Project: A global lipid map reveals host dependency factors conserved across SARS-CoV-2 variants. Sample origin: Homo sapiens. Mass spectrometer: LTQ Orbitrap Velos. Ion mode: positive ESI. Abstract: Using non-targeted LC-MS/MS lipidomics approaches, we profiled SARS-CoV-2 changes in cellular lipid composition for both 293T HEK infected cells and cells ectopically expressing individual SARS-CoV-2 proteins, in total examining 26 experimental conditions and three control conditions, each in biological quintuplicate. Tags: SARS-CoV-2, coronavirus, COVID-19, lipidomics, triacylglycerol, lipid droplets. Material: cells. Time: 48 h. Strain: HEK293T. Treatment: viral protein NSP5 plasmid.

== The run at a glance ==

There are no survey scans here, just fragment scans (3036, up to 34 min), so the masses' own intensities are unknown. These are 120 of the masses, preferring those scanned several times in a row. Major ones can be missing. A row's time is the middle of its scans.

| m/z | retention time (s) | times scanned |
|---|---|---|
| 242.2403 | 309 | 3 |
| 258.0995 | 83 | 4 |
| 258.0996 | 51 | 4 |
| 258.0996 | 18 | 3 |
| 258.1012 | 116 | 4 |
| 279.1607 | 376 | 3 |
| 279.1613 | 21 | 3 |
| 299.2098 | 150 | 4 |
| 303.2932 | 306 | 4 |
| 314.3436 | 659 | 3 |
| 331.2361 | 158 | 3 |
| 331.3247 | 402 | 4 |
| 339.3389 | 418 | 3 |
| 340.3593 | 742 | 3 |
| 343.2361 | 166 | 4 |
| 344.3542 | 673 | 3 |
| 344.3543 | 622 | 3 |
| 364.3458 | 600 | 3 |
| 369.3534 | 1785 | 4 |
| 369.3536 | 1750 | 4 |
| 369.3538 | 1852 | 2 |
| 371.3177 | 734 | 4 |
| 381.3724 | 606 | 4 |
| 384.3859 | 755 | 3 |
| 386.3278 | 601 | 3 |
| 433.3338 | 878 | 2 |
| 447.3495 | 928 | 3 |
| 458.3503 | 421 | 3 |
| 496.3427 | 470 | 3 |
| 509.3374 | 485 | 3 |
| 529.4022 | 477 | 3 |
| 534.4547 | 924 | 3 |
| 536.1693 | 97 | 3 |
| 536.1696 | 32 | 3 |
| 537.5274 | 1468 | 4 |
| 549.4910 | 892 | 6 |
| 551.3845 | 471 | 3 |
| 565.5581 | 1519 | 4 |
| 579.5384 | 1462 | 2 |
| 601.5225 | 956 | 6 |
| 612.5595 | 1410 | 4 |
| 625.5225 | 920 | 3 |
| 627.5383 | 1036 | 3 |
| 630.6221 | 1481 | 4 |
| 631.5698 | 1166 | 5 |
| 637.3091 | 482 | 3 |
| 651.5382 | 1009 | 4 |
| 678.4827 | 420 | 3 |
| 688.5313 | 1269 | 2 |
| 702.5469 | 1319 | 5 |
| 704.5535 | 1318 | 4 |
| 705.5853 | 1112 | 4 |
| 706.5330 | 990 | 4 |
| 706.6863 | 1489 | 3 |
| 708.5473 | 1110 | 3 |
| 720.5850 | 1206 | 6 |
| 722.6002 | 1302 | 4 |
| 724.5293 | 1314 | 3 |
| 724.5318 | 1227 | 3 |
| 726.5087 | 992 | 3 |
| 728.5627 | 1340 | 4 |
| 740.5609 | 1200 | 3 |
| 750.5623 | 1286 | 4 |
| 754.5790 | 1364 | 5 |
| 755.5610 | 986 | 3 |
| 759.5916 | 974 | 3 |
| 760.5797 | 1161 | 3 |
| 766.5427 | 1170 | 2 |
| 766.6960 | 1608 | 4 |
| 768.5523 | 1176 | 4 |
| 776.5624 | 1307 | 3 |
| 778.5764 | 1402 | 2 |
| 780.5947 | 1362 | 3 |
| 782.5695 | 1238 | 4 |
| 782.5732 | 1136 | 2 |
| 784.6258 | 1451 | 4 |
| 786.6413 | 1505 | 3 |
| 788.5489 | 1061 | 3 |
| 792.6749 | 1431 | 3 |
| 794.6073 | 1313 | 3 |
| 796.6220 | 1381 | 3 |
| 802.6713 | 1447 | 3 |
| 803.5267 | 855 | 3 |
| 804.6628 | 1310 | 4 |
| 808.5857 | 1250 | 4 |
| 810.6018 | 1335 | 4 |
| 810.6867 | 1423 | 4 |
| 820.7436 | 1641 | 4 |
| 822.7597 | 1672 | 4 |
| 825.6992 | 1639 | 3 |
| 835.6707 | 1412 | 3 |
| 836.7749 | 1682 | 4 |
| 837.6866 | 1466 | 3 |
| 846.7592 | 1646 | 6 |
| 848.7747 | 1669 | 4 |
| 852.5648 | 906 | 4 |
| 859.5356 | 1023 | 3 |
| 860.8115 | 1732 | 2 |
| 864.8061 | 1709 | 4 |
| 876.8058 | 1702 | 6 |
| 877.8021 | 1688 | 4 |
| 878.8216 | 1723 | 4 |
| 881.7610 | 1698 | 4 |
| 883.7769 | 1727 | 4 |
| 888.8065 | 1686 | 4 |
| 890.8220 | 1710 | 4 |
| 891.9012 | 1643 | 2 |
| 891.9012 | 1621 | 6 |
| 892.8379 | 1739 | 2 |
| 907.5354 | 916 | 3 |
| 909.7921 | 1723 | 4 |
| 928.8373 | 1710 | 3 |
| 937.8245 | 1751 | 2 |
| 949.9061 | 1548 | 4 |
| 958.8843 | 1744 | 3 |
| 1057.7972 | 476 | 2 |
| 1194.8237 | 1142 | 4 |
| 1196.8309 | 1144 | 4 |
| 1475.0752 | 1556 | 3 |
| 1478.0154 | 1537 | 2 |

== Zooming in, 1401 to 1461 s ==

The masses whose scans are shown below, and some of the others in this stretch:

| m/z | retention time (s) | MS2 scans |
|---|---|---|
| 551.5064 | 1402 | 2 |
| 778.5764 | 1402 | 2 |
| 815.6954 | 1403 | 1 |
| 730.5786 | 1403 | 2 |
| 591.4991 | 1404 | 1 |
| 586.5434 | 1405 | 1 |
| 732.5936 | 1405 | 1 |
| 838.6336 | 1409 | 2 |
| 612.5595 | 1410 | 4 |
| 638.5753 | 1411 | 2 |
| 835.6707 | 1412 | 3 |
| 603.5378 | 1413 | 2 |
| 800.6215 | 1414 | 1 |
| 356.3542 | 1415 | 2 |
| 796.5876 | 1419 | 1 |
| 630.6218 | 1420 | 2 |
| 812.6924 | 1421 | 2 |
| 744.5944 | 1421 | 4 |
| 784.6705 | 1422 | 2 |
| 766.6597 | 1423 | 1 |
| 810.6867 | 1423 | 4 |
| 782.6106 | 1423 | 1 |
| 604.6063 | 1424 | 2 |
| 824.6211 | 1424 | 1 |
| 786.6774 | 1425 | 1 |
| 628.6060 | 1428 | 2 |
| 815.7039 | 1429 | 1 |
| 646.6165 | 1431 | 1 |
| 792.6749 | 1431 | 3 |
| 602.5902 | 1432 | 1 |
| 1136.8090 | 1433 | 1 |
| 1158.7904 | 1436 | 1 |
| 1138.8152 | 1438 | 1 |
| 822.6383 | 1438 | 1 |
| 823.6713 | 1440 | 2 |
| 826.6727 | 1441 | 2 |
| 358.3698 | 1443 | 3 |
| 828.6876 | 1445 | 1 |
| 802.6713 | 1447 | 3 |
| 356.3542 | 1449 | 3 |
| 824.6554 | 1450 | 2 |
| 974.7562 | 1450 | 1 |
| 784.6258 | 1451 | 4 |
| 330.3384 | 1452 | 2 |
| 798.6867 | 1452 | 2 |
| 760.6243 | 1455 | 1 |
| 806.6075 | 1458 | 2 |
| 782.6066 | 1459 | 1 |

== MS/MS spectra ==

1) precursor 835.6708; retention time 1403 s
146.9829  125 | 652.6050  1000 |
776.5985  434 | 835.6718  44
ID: [M+Na]+ of SM 42:2;O2, C47H93N2O6P. Confidence 0.95.
Peak assignments:
835.6718: C47H93N2NaO6P+ (precursor)
776.5985: C44H84NNaO6P+ (loss of C3H9N)
146.9829: C2H5NaO4P+

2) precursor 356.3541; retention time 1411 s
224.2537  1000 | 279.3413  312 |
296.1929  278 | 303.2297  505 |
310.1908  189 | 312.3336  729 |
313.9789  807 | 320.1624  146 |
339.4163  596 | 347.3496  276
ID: Best ion formula, uncertain: C22H46NO2+. Some main peaks are unassigned, so the spectrum may be mixed.

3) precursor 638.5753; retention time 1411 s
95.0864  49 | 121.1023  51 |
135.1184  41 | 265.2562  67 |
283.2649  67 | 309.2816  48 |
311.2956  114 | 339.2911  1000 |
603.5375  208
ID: DG 18:1_18:1, C39H72O5, [M+NH4]+; diacylglycerol by its class-specific fragments.
Peak assignments:
603.5375: C39H71O4+ (loss of H2O + NH3)
339.2911: C21H39O3+
311.2956: C20H39O2+
309.2816: C20H37O2+
283.2649: C18H35O2+
135.1184: C10H15+
121.1023: C9H13+
95.0864: C7H11+

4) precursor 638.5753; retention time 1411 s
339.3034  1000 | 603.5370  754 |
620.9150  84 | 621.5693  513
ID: Best ion formula, uncertain: C39H76NO5+.

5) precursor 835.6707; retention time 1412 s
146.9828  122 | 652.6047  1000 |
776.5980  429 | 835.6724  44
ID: [M+Na]+ of SM 42:2;O2, C47H93N2O6P. Confidence 0.95.
Peak assignments:
835.6724: C47H93N2NaO6P+ (precursor)
776.5980: C44H84NNaO6P+ (loss of C3H9N)
146.9828: C2H5NaO4P+

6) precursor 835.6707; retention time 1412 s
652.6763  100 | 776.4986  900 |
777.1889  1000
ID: Composition C47H93N2NaO6P+; not identified further. This scan alone may not settle the call. Some main peaks are unassigned, so the spectrum may be mixed.

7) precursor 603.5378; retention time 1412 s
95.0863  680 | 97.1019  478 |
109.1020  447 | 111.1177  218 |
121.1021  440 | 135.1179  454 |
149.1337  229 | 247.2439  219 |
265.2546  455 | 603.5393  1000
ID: Composition C39H71O4+; not identified further. Confidence 1.00. Class: Glycerolipids.
Peak assignments:
603.5393: C39H71O4+ (precursor)
265.2546: C18H33O+
247.2439: C18H31+
149.1337: C11H17+
135.1179: C10H15+
121.1021: C9H13+
111.1177: C8H15+
109.1020: C8H13+
97.1019: C7H13+
95.0863: C7H11+

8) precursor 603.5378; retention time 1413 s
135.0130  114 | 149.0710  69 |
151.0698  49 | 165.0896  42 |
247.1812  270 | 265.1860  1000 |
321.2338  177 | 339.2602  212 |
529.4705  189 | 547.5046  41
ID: Best ion formula, uncertain: C39H71O4+. This scan alone may not settle the call. Some main peaks are unassigned, so the spectrum may be mixed.

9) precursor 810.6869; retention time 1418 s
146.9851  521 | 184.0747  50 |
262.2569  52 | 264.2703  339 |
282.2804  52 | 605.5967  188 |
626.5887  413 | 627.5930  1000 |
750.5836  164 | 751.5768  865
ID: hexosylceramide; HexCer 18:1;O2/24:1; C48H91NO8; [M+H]+.
Peak assignments:
282.2804: C18H36NO+
264.2703: C18H34N+

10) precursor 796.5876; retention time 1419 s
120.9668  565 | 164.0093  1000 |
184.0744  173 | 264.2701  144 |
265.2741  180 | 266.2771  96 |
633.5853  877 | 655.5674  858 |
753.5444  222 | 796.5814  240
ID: Best ion formula, uncertain: C43H84NNaO8P+. Confidence 0.71. Class: Glycerophospholipids.
Peak assignments:
796.5814: C43H84NNaO8P+ (precursor)
753.5444: C41H79NaO8P+ (loss of C2H5N)
655.5674: C41H76NaO4+ (loss of C2H8NO4P)
633.5853: C41H77O4+ (loss of C2H7NNaO4P)
264.2701: C18H34N+
164.0093: C2H8NNaO4P+

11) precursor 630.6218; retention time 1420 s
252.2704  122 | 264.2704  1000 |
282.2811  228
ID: Fragments are those of a ceramide. Mass fits Cer 18:1;O2/24:1, C42H81NO3, as [M+H-H2O]+.
Peak assignments:
282.2811: C18H36NO+
264.2704: C18H34N+
252.2704: C17H34N+

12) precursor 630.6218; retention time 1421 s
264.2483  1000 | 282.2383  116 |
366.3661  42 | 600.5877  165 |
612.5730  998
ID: Best ion formula, uncertain: C42H80NO2+. This scan alone may not settle the call. Some main peaks are unassigned, so the spectrum may be mixed.

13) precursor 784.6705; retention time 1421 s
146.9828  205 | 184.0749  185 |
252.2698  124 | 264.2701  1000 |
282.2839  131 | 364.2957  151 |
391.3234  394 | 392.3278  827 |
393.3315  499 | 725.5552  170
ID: HexCer 18:1;O2/22:0, C46H89NO8, [M+H]+; hexosylceramide by its class-specific fragments.
Peak assignments:
391.3234: C25H43O3+
264.2701: C18H34N+
252.2698: C17H34N+

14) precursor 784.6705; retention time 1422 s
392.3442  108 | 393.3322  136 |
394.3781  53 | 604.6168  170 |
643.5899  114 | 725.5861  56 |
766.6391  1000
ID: Best ion formula, uncertain: C46H90NO8+. This scan alone may not settle the call.

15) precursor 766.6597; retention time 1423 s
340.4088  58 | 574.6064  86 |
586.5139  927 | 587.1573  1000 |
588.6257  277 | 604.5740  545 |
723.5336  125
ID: Best ion formula, uncertain: C46H88NO7+. This scan alone may not settle the call.

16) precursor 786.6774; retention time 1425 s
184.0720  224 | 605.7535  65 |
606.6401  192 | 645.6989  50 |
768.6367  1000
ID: Best ion formula, uncertain: C46H90NO8+. The selected precursor is its M+2 isotope peak.

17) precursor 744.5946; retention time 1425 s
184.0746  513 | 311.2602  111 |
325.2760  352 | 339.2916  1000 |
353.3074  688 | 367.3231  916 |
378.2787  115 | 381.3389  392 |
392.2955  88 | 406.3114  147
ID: Lipid: PC O-34:2 (C42H82NO7P, [M+H]+).
Peak assignments:
406.3114: C21H45NO4P+
392.2955: C20H43NO4P+
381.3389: C24H45O3+
378.2787: C19H41NO4P+
367.3231: C23H43O3+
353.3074: C22H41O3+
339.2916: C21H39O3+
325.2760: C20H37O3+
311.2602: C19H35O3+
184.0746: C5H15NO4P+

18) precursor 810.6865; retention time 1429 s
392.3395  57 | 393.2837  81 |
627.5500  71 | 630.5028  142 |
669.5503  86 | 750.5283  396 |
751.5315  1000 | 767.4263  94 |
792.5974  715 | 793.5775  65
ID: Best ion formula, uncertain: C48H92NO8+. This scan alone may not settle the call. Some main peaks are unassigned, so the spectrum may be mixed.

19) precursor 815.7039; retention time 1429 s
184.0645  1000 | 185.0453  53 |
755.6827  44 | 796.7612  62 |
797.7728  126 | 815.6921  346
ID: Best ion formula, uncertain: C47H96N2O6P+.

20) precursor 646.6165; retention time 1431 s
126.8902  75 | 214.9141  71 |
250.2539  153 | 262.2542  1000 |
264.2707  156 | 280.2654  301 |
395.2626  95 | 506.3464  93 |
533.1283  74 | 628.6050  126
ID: C42H80NO3+; most likely C42H79NO3 as [M+H]+. No structure assigned. This scan alone may not settle the call. Confidence 0.88.
Peak assignments:
628.6050: C42H78NO2+ (loss of H2O)
280.2654: C18H34NO+
264.2707: C18H34N+
262.2542: C18H32N+
250.2539: C17H32N+

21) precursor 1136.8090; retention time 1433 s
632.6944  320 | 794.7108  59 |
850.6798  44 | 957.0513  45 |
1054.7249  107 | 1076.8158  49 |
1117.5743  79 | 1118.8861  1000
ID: Best ion formula, uncertain: C60H114NO18+. This scan alone may not settle the call. Some main peaks are unassigned, so the spectrum may be mixed.

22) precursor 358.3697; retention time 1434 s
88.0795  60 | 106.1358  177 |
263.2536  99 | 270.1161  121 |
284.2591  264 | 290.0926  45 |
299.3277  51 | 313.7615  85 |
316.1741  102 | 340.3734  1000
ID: Best ion formula, uncertain: C22H48NO2+.

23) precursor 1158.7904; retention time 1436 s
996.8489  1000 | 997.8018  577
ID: Best ion formula, uncertain: C60H113NNaO18+. Another ion of the same compound would help confirm this.

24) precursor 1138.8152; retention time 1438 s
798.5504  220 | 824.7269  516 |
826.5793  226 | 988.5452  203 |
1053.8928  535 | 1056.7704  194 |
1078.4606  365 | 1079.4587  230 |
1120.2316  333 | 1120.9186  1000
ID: Best ion formula, uncertain: C60H114NO18+. The selected precursor is its M+2 isotope peak.

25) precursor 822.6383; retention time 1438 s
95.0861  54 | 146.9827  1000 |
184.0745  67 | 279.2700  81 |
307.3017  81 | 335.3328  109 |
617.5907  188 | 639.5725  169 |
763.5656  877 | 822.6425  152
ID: C46H90NNaO7P+; most likely C46H90NO7P as [M+Na]+. No structure assigned. Confidence 0.74. Class: Glycerophospholipids.
Peak assignments:
822.6425: C46H90NNaO7P+ (precursor)
763.5656: C43H81NaO7P+ (loss of C3H9N)
639.5725: C41H76NaO3+ (loss of C5H14NO4P)
617.5907: C41H77O3+
335.3328: C23H43O+
307.3017: C21H39O+
279.2700: C19H35O+
146.9827: C2H5NaO4P+
95.0861: C7H11+

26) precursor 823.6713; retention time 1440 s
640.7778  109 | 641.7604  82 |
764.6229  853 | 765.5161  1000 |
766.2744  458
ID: Best ion formula, uncertain: C46H93N2NaO6P+. This scan alone may not settle the call. Some main peaks are unassigned, so the spectrum may be mixed.

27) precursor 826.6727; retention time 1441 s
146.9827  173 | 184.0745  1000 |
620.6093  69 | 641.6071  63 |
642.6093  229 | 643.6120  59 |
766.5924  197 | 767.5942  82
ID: C48H93NO7P+; most likely C48H92NO7P as [M+H]+. No structure assigned. Confidence 0.89. Class: Glycerophospholipids.
Peak assignments:
766.5924: C45H83O7P+•
641.6071: C47H77+
184.0745: C5H15NO4P+

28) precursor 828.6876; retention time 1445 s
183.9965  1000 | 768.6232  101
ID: Best ion formula, uncertain: C48H95NO7P+. This scan alone may not settle the call. Some main peaks are unassigned, so the spectrum may be mixed.

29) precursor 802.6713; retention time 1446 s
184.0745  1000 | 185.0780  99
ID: Level 3: PC O-38:1 | C46H92NO7P | [M+H]+.
Peak assignments:
184.0745: C5H15NO4P+

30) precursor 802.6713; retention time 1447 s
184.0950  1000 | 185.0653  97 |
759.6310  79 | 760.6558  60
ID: Best ion formula, uncertain: C46H93NO7P+. This scan alone may not settle the call.

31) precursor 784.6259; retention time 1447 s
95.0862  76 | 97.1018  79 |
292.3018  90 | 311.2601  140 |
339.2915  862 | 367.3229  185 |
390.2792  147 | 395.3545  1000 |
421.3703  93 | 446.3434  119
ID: [M+H]+ of PE O-40:3, C45H86NO7P. Confidence 0.99.
Peak assignments:
446.3434: C24H49NO4P+
421.3703: C27H49O3+
395.3545: C25H47O3+
390.2792: C20H41NO4P+
367.3229: C23H43O3+
339.2915: C21H39O3+
311.2601: C19H35O3+
292.3018: C20H38N+
97.1018: C7H13+
95.0862: C7H11+

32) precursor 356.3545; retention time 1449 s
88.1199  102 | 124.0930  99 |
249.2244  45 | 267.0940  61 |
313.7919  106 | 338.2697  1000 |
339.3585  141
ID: Best ion formula, uncertain: C22H46NO2+. Some main peaks are unassigned, so the spectrum may be mixed.

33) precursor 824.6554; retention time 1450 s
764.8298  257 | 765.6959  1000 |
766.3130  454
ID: Elutes with scan 29, and the two masses fit one molecule, C46H92NO7P, as [M+H]+ there and [M+Na]+ here. That would make the ion C46H92NNaO7P+.

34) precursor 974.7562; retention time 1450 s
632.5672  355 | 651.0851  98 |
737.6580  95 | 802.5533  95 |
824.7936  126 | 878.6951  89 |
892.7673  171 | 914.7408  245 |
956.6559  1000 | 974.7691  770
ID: Best ion formula, uncertain: C54H104NO13+. This scan alone may not settle the call.

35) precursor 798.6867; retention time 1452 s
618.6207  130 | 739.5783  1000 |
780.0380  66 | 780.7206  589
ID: Best ion formula, uncertain: C47H92NO8+. This scan alone may not settle the call. Some main peaks are unassigned, so the spectrum may be mixed.

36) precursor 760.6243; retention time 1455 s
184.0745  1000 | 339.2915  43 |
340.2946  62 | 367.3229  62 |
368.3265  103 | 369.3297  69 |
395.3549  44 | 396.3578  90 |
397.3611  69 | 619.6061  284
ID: Composition C43H87NO7P+; not identified further. Confidence 0.98. Class: Glycerophospholipids.
Peak assignments:
619.6061: C41H79O3+ (loss of C2H8NO4P)
395.3549: C25H47O3+
367.3229: C23H43O3+
339.2915: C21H39O3+
184.0745: C5H15NO4P+

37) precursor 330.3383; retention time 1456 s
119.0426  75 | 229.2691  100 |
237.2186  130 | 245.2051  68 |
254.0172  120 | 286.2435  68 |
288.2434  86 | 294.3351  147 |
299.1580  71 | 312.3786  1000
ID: Best ion formula, uncertain: C20H44NO2+. Some main peaks are unassigned, so the spectrum may be mixed.

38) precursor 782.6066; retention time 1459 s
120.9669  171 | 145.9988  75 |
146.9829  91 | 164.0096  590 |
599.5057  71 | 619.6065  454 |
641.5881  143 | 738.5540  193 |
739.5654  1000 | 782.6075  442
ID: Tentatively the lipid PE O-38:1 (C43H86NO7P, [M+Na]+). Confidence 0.89.
Peak assignments:
782.6075: C43H86NNaO7P+ (precursor)
739.5654: C41H81NaO7P+ (loss of C2H5N)
641.5881: C41H78NaO3+ (loss of C2H8NO4P)
619.6065: C41H79O3+ (loss of C2H7NNaO4P)
164.0096: C2H8NNaO4P+
146.9829: C2H5NaO4P+
145.9988: C2H6NNaO3P+

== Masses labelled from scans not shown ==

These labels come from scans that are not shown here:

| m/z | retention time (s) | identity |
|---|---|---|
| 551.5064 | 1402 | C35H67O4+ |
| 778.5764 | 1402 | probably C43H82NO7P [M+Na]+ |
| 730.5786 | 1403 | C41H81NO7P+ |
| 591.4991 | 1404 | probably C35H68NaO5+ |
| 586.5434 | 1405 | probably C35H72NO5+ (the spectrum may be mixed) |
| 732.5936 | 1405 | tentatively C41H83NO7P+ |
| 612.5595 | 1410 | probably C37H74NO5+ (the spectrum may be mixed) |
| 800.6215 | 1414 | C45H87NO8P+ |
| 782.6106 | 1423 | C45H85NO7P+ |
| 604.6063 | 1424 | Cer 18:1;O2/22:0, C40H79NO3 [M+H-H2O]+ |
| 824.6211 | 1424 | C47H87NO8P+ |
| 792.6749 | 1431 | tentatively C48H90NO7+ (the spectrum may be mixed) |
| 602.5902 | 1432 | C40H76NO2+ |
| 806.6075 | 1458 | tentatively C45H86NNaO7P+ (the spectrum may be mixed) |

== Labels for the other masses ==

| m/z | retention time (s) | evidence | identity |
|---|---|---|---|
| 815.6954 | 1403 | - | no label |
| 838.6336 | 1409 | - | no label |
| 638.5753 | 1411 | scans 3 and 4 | DG 18:1_18:1, C39H72O5 [M+NH4]+ |
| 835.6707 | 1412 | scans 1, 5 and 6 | SM 42:2;O2, C47H93N2O6P [M+Na]+ |
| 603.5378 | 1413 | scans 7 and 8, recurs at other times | C39H71O4+ (perhaps background, or a peak's tail) |
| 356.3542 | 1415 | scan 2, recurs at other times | tentatively C22H46NO2+ (the spectrum may be mixed) (perhaps background, or a peak's tail) |
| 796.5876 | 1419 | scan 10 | tentatively C43H84NNaO8P+ |
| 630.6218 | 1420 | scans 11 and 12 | Cer 18:1;O2/24:1, C42H81NO3 [M+H-H2O]+ |
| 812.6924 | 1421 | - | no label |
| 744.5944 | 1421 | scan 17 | PC O-34:2, C42H82NO7P [M+H]+ |
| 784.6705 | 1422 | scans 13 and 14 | HexCer 18:1;O2/22:0, C46H89NO8 [M+H]+ |
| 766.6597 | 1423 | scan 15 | tentatively C46H88NO7+ |
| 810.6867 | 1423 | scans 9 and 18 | HexCer 18:1;O2/24:1, C48H91NO8 [M+H]+ |
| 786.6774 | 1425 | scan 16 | perhaps an isotope peak of C46H90NO8+ |
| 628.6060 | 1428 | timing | probably [M+H-H2O]+ of the molecule that gives 646.6165 (C42H79NO3) |
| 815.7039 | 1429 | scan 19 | tentatively C47H96N2O6P+ |
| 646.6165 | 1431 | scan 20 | probably C42H79NO3 [M+H]+ |
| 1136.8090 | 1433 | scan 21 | tentatively C60H114NO18+ (the spectrum may be mixed) |
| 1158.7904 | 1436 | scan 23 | tentatively C60H113NNaO18+ |
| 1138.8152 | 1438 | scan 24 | perhaps an isotope peak of C60H114NO18+ |
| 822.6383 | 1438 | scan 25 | probably C46H90NO7P [M+Na]+ |
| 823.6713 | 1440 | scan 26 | tentatively C46H93N2NaO6P+ (the spectrum may be mixed) |
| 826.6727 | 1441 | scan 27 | probably C48H92NO7P [M+H]+ |
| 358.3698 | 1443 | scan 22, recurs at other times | tentatively C22H48NO2+ (perhaps background, or a peak's tail) |
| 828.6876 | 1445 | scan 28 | tentatively C48H95NO7P+ (the spectrum may be mixed) |
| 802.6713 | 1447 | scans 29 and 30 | PC O-38:1, C46H92NO7P [M+H]+ |
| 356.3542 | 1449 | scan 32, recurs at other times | tentatively C22H46NO2+ (the spectrum may be mixed) (perhaps background, or a peak's tail) |
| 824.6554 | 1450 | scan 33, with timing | probably [M+Na]+ of the molecule that gives 802.6713 (PC O-38:1) |
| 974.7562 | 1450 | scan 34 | tentatively C54H104NO13+ |
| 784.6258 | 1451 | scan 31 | PE O-40:3, C45H86NO7P [M+H]+ |
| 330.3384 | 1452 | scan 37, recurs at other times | tentatively C20H44NO2+ (the spectrum may be mixed) (perhaps background, or a peak's tail) |
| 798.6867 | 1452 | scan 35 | tentatively C47H92NO8+ (the spectrum may be mixed) |
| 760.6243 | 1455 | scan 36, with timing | probably [M+H]+ of the molecule that gives 782.6066 (tentatively PE O-38:1) |
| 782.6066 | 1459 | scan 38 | tentatively PE O-38:1, C43H86NO7P [M+Na]+ |

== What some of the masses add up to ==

- At 1431 s, 2 masses probably come from one molecule, C42H79NO3: 646.6165 [M+H]+ and 628.6060 [M+H-H2O]+.
- At 1447 s, 2 masses probably come from one molecule, PC O-38:1 (C46H92NO7P): 802.6713 [M+H]+ and 824.6554 [M+Na]+.
- At 1459 s, 2 masses probably come from one molecule, tentatively PE O-38:1 (C43H86NO7P): 782.6066 [M+Na]+ and 760.6243 [M+H]+.